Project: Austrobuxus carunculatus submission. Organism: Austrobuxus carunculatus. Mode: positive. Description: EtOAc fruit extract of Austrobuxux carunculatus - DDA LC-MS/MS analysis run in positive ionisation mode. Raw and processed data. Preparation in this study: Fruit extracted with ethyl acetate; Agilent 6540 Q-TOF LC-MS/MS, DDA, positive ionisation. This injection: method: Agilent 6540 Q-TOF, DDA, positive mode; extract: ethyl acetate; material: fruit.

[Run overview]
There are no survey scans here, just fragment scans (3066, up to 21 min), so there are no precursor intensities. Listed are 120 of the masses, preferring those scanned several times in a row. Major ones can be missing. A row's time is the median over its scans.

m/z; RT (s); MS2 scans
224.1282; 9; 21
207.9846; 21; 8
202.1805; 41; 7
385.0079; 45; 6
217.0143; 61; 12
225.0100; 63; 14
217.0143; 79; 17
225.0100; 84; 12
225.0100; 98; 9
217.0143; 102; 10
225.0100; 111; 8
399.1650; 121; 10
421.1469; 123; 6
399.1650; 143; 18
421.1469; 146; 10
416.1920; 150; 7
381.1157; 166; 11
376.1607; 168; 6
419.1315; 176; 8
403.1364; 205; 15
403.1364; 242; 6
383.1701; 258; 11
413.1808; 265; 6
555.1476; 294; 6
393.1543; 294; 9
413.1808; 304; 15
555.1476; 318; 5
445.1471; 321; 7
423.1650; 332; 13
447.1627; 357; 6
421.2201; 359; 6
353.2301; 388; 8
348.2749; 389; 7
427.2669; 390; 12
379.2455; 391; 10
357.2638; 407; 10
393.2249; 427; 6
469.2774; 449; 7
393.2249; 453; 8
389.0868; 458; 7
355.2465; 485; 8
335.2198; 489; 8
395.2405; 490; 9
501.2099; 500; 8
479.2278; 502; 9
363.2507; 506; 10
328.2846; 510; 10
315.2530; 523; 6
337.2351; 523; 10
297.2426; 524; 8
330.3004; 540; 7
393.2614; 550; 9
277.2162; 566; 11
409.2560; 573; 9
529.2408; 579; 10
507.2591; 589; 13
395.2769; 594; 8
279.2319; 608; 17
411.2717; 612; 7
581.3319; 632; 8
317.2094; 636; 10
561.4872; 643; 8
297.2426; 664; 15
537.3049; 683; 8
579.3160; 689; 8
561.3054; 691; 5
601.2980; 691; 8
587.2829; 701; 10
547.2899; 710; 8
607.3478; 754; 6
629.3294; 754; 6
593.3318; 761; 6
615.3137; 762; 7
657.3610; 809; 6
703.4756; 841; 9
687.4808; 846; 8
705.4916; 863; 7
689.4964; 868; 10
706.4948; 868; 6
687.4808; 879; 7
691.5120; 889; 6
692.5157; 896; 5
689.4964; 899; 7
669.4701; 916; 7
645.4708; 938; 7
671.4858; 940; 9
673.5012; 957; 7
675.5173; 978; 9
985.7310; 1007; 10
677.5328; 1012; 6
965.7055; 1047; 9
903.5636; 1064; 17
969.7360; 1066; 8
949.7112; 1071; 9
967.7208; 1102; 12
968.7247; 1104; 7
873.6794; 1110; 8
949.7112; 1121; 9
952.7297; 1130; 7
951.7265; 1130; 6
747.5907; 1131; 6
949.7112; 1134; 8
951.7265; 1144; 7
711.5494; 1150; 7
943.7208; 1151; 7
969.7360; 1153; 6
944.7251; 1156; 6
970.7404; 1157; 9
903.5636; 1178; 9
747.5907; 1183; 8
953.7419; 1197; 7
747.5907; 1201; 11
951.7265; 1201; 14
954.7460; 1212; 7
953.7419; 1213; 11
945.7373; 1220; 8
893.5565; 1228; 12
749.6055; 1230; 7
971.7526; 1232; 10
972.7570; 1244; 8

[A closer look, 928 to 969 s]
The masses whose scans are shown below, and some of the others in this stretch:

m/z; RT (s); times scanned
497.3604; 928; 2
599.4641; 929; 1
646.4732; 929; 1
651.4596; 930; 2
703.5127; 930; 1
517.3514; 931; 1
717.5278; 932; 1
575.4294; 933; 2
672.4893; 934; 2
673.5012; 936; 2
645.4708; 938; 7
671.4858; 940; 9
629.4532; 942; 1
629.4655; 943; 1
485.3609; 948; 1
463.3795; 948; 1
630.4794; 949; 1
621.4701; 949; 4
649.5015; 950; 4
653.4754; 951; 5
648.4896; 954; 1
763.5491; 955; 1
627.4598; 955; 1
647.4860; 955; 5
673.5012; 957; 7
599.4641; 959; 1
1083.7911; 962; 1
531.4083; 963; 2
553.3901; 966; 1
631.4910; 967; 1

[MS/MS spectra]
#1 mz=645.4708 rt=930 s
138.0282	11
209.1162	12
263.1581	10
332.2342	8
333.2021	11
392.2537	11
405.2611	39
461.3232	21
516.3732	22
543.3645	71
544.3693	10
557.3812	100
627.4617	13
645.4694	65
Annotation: Ion formula probably C37H66NaO7+.
Peaks: 645.4694 C37H66NaO7+ (precursor) | 557.3812 C32H54NaO6+ (C5H12O lost) | 543.3645 C31H52NaO6+ (C6H14O lost) | 461.3232 C26H46NaO5+ (C11H20O2 lost) | 405.2611 C22H38NaO5+ | 333.2021 C18H30NaO4+ | 209.1162 C12H17O3+
Candidates for C37H66O7 [M+Na]+, with the chance of each: Bullatacin, CCCCCCCCCCC(O)C1CCC(C2CCC(C(O)CCCCCCCCCCC(O)CC3=CC(C)OC3=O)O2)O1, p=0.24 | Squamocin, CCCCCCC(O)CCCC(O)C1CCC(C2CCC(C(O)CCCCCCCCCCCCC3=CC(C)OC3=O)O2)O1, p=0.05 | Bullatacinone, CCCCCCCCCCC(O)C1CCC(C2CCC(C(O)CCCCCCCCCCC3CC(CC(C)=O)C(=O)O3)O2)O1, p=0.05 | other, p=0.66

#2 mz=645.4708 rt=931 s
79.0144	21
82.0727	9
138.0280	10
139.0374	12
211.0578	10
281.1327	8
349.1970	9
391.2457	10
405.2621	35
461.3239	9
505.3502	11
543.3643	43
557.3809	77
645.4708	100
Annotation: Ion formula probably C37H66NaO7+.
Peaks: 645.4708 C37H66NaO7+ (precursor) | 557.3809 C32H54NaO6+ (C5H12O lost) | 543.3643 C31H52NaO6+ (C6H14O lost) | 391.2457 C21H36NaO5+ | 349.1970 C18H30NaO5+ | 211.0578 C8H12NaO5+ | 79.0144 C3H4NaO+

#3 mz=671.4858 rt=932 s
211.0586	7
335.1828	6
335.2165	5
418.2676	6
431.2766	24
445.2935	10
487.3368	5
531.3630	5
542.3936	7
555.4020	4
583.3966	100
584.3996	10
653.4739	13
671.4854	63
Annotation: Ion C39H68NaO7+, likely [M+Na]+ of C39H68O7; structure open. A better scan would help confirm this.
Peaks: 671.4854 C39H68NaO7+ (precursor) | 653.4739 C39H66NaO6+ (H2O lost) | 583.3966 C34H56NaO6+ (C5H12O lost) | 555.4020 C33H56NaO5+ (C6H12O2 lost) | 531.3630 C30H52NaO6+ (C9H16O lost) | 431.2766 C24H40NaO5+ | 335.1828 C17H28NaO5+

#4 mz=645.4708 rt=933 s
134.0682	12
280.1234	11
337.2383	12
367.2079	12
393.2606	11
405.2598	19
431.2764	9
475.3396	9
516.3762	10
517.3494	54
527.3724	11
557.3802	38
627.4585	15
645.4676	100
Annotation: Ion C37H66NaO7+, likely [M+Na]+ of C37H66O7; structure open. A better scan would help confirm this.
Peaks: 645.4676 C37H66NaO7+ (precursor) | 627.4585 C37H64NaO6+ (H2O lost) | 557.3802 C32H54NaO6+ (C5H12O lost) | 517.3494 C29H50NaO6+ (C8H16O lost) | 516.3762 C30H53NaO5+• | 431.2764 C24H40NaO5+ | 405.2598 C22H38NaO5+ | 393.2606 C21H38NaO5+ | 367.2079 C18H32NaO6+

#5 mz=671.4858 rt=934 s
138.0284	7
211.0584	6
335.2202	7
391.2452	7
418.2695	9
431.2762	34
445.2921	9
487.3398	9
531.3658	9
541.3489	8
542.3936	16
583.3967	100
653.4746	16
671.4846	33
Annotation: Ion C39H68NaO7+, likely [M+Na]+ of C39H68O7; structure open. A better scan would help confirm this.
Peaks: 671.4846 C39H68NaO7+ (precursor) | 653.4746 C39H66NaO6+ (H2O lost) | 583.3967 C34H56NaO6+ (C5H12O lost) | 542.3936 C32H55NaO5+• | 541.3489 C31H50NaO6+ (C8H18O lost) | 445.2921 C25H42NaO5+ | 431.2762 C24H40NaO5+ | 391.2452 C21H36NaO5+ | 335.2202 C20H31O4+

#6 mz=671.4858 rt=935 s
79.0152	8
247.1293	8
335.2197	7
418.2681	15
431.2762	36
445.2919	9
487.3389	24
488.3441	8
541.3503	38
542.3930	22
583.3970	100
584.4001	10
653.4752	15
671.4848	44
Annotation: Ion C39H68NaO7+, likely [M+Na]+ of C39H68O7; structure open.
Peaks: 671.4848 C39H68NaO7+ (precursor) | 653.4752 C39H66NaO6+ (H2O lost) | 583.3970 C34H56NaO6+ (C5H12O lost) | 542.3930 C32H55NaO5+• | 541.3503 C31H50NaO6+ (C8H18O lost) | 487.3389 C28H48NaO5+ (C11H20O2 lost) | 445.2919 C25H42NaO5+ | 431.2762 C24H40NaO5+ | 418.2681 C23H39NaO5+• | 335.2197 C18H32NaO4+ | 247.1293 C13H20NaO3+ | 79.0152 C3H4NaO+

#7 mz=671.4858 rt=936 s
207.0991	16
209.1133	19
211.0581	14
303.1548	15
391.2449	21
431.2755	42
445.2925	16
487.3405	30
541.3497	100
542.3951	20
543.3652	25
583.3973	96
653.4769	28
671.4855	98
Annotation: Ion C39H68NaO7+, likely [M+Na]+ of C39H68O7; structure open.
Peaks: 671.4855 C39H68NaO7+ (precursor) | 653.4769 C39H66NaO6+ (H2O lost) | 583.3973 C34H56NaO6+ (C5H12O lost) | 543.3652 C31H52NaO6+ (C8H16O lost) | 542.3951 C32H55NaO5+• | 541.3497 C31H50NaO6+ (C8H18O lost) | 445.2925 C25H42NaO5+ | 431.2755 C24H40NaO5+ | 391.2449 C21H36NaO5+ | 211.0581 C8H12NaO5+ | 207.0991 C10H16NaO3+

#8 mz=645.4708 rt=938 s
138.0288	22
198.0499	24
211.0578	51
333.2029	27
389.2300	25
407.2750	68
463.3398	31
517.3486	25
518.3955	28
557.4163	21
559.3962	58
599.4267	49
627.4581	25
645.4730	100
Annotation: Ion formula probably C37H66NaO7+.
Peaks: 645.4730 C37H66NaO7+ (precursor) | 627.4581 C37H64NaO6+ (H2O lost) | 599.4267 C35H60NaO6+ (C2H6O lost) | 559.3962 C32H56NaO6+ (C5H10O lost) | 557.4163 C33H58NaO5+ (C4H8O2 lost) | 517.3486 C29H50NaO6+ (C8H16O lost) | 407.2750 C22H40NaO5+ | 389.2300 C21H34NaO5+ | 333.2029 C18H30NaO4+ | 211.0578 C8H12NaO5+

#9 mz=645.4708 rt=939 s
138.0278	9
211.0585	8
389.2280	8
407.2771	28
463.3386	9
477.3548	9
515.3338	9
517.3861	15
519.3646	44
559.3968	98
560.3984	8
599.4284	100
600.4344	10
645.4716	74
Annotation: Ion C37H66NaO7+, likely [M+Na]+ of C37H66O7; structure open.
Peaks: 645.4716 C37H66NaO7+ (precursor) | 599.4284 C35H60NaO6+ (C2H6O lost) | 519.3646 C29H52NaO6+ (C8H14O lost) | 515.3338 C29H48NaO6+ (C8H18O lost) | 477.3548 C27H50NaO5+ (C10H16O2 lost) | 463.3386 C26H48NaO5+ (C11H18O2 lost) | 389.2280 C21H34NaO5+

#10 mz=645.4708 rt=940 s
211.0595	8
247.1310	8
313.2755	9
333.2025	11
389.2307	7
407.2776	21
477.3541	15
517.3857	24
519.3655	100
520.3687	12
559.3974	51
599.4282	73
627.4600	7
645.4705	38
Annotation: Ion C37H66NaO7+, likely [M+Na]+ of C37H66O7; structure open.
Peaks: 645.4705 C37H66NaO7+ (precursor) | 627.4600 C37H64NaO6+ (H2O lost) | 599.4282 C35H60NaO6+ (C2H6O lost) | 517.3857 C30H54NaO5+ (C7H12O2 lost) | 477.3541 C27H50NaO5+ (C10H16O2 lost) | 389.2307 C21H34NaO5+ | 333.2025 C18H30NaO4+ | 247.1310 C13H20NaO3+ | 211.0595 C10H11O5+

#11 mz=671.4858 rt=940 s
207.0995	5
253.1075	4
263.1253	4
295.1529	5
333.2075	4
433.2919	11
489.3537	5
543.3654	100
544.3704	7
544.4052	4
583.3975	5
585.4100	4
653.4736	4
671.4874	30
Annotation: Ion C39H68NaO7+, likely [M+Na]+ of C39H68O7; structure open. A better scan would help confirm this.
Peaks: 671.4874 C39H68NaO7+ (precursor) | 585.4100 C34H58NaO6+ (C5H10O lost) | 583.3975 C34H56NaO6+ (C5H12O lost) | 543.3654 C31H52NaO6+ (C8H16O lost) | 489.3537 C28H50NaO5+ (C11H18O2 lost) | 433.2919 C24H42NaO5+ | 295.1529 C16H23O5+ | 263.1253 C13H20NaO4+ | 207.0995 C10H16NaO3+

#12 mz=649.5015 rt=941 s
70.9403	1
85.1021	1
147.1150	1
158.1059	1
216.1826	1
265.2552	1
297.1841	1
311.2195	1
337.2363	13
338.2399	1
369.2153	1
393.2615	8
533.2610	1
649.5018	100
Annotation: Ion formula probably C37H70NaO7+.
Peaks: 649.5018 C37H70NaO7+ (precursor) | 393.2615 C21H38NaO5+ | 337.2363 C20H33O4+ | 311.2195 C16H32NaO4+ | 297.1841 C20H25O2+

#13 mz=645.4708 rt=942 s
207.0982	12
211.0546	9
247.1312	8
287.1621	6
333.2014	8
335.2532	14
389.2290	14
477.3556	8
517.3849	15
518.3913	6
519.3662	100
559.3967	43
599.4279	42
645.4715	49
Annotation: Ion C37H66NaO7+, likely [M+Na]+ of C37H66O7; structure open.
Peaks: 645.4715 C37H66NaO7+ (precursor) | 599.4279 C35H60NaO6+ (C2H6O lost) | 517.3849 C30H54NaO5+ (C7H12O2 lost) | 389.2290 C21H34NaO5+ | 287.1621 C16H24NaO3+ | 207.0982 C10H16NaO3+

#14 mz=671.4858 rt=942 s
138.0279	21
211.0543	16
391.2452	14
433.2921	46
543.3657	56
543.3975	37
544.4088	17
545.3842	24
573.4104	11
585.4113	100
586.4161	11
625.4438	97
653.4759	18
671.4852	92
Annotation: Ion formula probably C39H68NaO7+. A better scan would help confirm this.
Peaks: 671.4852 C39H68NaO7+ (precursor) | 653.4759 C39H66NaO6+ (H2O lost) | 625.4438 C37H62NaO6+ (C2H6O lost) | 585.4113 C34H58NaO6+ (C5H10O lost) | 573.4104 C33H58NaO6+ (C6H10O lost) | 545.3842 C33H53O6+ | 544.4088 C32H57NaO5+• | 543.3657 C31H52NaO6+ (C8H16O lost) | 433.2921 C24H42NaO5+ | 391.2452 C21H36NaO5+

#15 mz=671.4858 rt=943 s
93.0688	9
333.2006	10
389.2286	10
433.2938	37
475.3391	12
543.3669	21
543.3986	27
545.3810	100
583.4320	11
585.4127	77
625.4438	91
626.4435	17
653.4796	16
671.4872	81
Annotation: Ion formula probably C39H68NaO7+.
Peaks: 671.4872 C39H68NaO7+ (precursor) | 625.4438 C37H62NaO6+ (C2H6O lost) | 583.4320 C35H60NaO5+ (C4H8O2 lost) | 543.3669 C31H52NaO6+ (C8H16O lost) | 475.3391 C27H48NaO5+ (C12H20O2 lost) | 433.2938 C26H41O5+ | 389.2286 C21H34NaO5+ | 93.0688 C7H9+

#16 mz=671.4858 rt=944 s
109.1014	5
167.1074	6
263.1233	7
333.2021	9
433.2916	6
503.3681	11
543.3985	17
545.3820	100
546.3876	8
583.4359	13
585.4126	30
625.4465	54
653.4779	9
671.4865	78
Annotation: Ion formula probably C39H68NaO7+.
Peaks: 671.4865 C39H68NaO7+ (precursor) | 583.4359 C37H59O5+ | 433.2916 C24H42NaO5+ | 333.2021 C18H30NaO4+ | 167.1074 C10H15O2+ | 109.1014 C8H13+

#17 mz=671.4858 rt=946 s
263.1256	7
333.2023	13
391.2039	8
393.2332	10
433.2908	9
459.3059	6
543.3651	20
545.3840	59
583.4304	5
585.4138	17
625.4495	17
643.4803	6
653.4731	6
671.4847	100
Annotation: Ion formula probably C39H68NaO7+.
Peaks: 671.4847 C39H68NaO7+ (precursor) | 653.4731 C39H66NaO6+ (H2O lost) | 583.4304 C35H60NaO5+ (C4H8O2 lost) | 545.3840 C33H53O6+ | 543.3651 C31H52NaO6+ (C8H16O lost) | 459.3059 C26H44NaO5+ | 433.2908 C24H42NaO5+ | 333.2023 C18H30NaO4+ | 263.1256 C13H20NaO4+

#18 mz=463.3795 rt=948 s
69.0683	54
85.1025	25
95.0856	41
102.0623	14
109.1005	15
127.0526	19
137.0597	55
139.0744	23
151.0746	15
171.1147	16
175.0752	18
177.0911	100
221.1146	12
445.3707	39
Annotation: Ion formula probably C29H51O4+.
Peaks: 177.0911 C11H13O2+ | 175.0752 C11H11O2+ | 151.0746 C9H11O2+ | 139.0744 C8H11O2+ | 137.0597 C8H9O2+ | 109.1005 C8H13+ | 95.0856 C7H11+
Candidates for C29H50O4 [M+H]+, with the chance of each: Alpha-Tocospiro A, CC(=O)C1(O)C(C)=C(C)C(=O)C12CCC(C)(CCCC(C)CCCC(C)CCCC(C)C)O2, p=0.15 | CC(=O)C12OC(C)(CCCC(C)CCCC(C)CCCC(C)C)CCC1(O)C(=O)C(C)=C2C, p=0.08 | other, p=0.77

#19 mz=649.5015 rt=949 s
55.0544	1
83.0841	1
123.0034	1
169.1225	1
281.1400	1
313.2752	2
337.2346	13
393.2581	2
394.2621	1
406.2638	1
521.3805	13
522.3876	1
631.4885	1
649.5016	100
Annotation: Ion formula probably C37H70NaO7+.
Peaks: 649.5016 C37H70NaO7+ (precursor) | 631.4885 C37H68NaO6+ (H2O lost) | 521.3805 C29H54NaO6+ (C8H16O lost) | 337.2346 C18H34NaO4+ | 169.1225 C10H17O2+ | 55.0544 C4H7+

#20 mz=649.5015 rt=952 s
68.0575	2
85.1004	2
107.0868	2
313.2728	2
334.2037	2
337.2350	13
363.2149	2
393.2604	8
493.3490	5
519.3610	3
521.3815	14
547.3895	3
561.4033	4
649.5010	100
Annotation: Ion formula probably C37H70NaO7+.
Peaks: 649.5010 C37H70NaO7+ (precursor) | 521.3815 C29H54NaO6+ (C8H16O lost) | 493.3490 C27H50NaO6+ (C10H20O lost) | 393.2604 C21H38NaO5+ | 363.2149 C19H32NaO5+ | 337.2350 C18H34NaO4+ | 313.2728 C19H37O3+ | 85.1004 C6H13+

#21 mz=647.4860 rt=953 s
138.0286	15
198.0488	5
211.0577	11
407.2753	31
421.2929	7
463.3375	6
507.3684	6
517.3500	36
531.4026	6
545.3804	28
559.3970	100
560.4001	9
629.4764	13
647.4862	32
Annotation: Ion formula probably C37H68NaO7+.
Peaks: 647.4862 C37H68NaO7+ (precursor) | 629.4764 C37H66NaO6+ (H2O lost) | 559.3970 C32H56NaO6+ (C5H12O lost) | 545.3804 C31H54NaO6+ (C6H14O lost) | 531.4026 C31H56NaO5+ (C6H12O2 lost) | 517.3500 C29H50NaO6+ (C8H18O lost) | 507.3684 C30H51O6+ | 463.3375 C26H48NaO5+ (C11H20O2 lost) | 407.2753 C22H40NaO5+ | 211.0577 C8H12NaO5+

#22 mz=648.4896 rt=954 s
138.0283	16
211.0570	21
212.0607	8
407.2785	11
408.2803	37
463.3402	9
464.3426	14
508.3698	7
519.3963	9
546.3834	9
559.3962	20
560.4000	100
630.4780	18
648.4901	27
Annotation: Ion formula probably C37H68NaO7+. What was isolated is the M+1 isotope of that ion.

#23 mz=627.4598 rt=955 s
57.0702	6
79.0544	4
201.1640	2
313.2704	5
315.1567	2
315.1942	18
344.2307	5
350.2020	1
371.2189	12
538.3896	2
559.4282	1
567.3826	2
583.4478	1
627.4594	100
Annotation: Ion formula probably C37H64NaO6+.
Peaks: 627.4594 C37H64NaO6+ (precursor) | 371.2189 C21H32NaO4+ | 344.2307 C20H33NaO3+• | 315.1942 C20H27O3+ | 315.1567 C17H24NaO4+ | 201.1640 C15H21+ | 79.0544 C6H7+ | 57.0702 C4H9+

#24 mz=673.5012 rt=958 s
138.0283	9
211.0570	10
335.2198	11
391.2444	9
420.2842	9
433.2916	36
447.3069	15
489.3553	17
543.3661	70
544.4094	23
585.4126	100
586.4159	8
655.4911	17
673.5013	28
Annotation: Precursor loses H2O to 655.4911. Ranked ion formulas (unconfirmed): C39H70NaO7+, score 0.61. If right, neutral C39H70O7, [M+Na]+. Under C39H70NaO7+: fragment formulas: 655.4911 C39H68NaO6+, 585.4126 C34H58NaO6+, 543.3661 C31H52NaO6+, 447.3069 C25H44NaO5+, 433.2916 C24H42NaO5+, 391.2444 C21H36NaO5+, 335.2198 C18H32NaO4+, 211.0570 C8H12NaO5+.

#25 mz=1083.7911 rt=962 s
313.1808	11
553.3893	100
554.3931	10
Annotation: The ion is C60H116NaO10S2+. This ion alone may not settle the call. Some main peaks are unassigned, so the spectrum may be mixed.

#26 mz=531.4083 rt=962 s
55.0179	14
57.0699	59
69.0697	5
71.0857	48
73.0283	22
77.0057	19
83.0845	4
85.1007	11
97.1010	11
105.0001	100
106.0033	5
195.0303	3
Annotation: [M+H]+ of C30H58O5S; probably CCCCCCCCCCCCOC(=O)CCSCCC(=O)OCCCCCCC(O)CCCCC or a near isomer.
Peaks: 105.0001 C3H5O2S+ | 97.1010 C7H13+ | 85.1007 C6H13+ | 77.0057 C2H5OS+ | 73.0283 C3H5O2+ | 71.0857 C5H11+ | 69.0697 C5H9+ | 57.0699 C4H9+ | 55.0179 C3H3O+

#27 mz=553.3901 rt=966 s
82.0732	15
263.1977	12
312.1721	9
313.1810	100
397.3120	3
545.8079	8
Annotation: Comes out with scan 26, and the two masses fit one molecule, C30H58O5S, as [M+H]+ there and [M+Na]+ here. [M+Na]+ of C30H58O5S; probably CCCCCCCCCCCCOC(=O)CCSCCC(=O)OCCCCCCC(O)CCCCC or a near isomer. Class: Carboxylic acids and derivatives. This ion alone may not settle the call.
Peaks: 313.1810 C15H30NaO3S+ | 263.1977 C15H28NaO2+

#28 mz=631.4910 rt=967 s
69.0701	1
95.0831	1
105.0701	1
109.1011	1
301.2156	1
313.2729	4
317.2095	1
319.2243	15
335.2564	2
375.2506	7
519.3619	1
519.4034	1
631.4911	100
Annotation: Ion C37H68NaO6+, likely [M+Na]+ of C37H68O6; structure open.
Peaks: 631.4911 C37H68NaO6+ (precursor) | 519.4034 C32H55O5+ | 375.2506 C21H36NaO4+ | 319.2243 C18H32NaO3+ | 313.2729 C19H37O3+ | 301.2156 C20H29O2+ | 69.0701 C5H9+

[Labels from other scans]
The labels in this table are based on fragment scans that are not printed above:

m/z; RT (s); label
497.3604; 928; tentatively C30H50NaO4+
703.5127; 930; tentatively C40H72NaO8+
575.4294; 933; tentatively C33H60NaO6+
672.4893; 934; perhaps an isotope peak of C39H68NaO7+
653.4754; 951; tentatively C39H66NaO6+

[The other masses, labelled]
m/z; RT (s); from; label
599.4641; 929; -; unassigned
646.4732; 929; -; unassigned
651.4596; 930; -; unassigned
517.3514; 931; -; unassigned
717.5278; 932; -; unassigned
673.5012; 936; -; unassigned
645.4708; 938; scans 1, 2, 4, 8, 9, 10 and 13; probably C37H66O7 [M+Na]+
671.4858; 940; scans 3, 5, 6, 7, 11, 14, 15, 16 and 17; probably C39H68O7 [M+Na]+
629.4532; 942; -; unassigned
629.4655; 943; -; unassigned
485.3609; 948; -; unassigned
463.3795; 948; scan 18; tentatively C29H51O4+
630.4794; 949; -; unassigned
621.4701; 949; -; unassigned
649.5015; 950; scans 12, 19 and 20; tentatively C37H70NaO7+
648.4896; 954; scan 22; perhaps an isotope peak of C37H68NaO7+
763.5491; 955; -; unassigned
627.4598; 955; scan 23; tentatively C37H64NaO6+
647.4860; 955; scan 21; tentatively C37H68NaO7+
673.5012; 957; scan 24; unassigned
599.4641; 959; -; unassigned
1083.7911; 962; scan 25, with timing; probably [2M+Na]+ of the molecule that gives 531.4083 (likely CCCCCCCCCCCCOC(=O)CCSCCC(=O)OCCCCCCC(O)CCCCC or an isomer), usually a lab contaminant
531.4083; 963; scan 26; likely CCCCCCCCCCCCOC(=O)CCSCCC(=O)OCCCCCCC(O)CCCCC or an isomer, C30H58O5S [M+H]+, usually a lab contaminant
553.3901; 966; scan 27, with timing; probably [M+Na]+ of the molecule that gives 531.4083 (likely CCCCCCCCCCCCOC(=O)CCSCCC(=O)OCCCCCCC(O)CCCCC or an isomer), usually a lab contaminant
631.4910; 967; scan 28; probably C37H68O6 [M+Na]+

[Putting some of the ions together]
- At 963 s, 3 masses probably come from one molecule, likely CCCCCCCCCCCCOC(=O)CCSCCC(=O)OCCCCCCC(O)CCCCC or an isomer (C30H58O5S), usually a lab contaminant: 531.4083 [M+H]+, 553.3901 [M+Na]+ and 1083.7911 [2M+Na]+.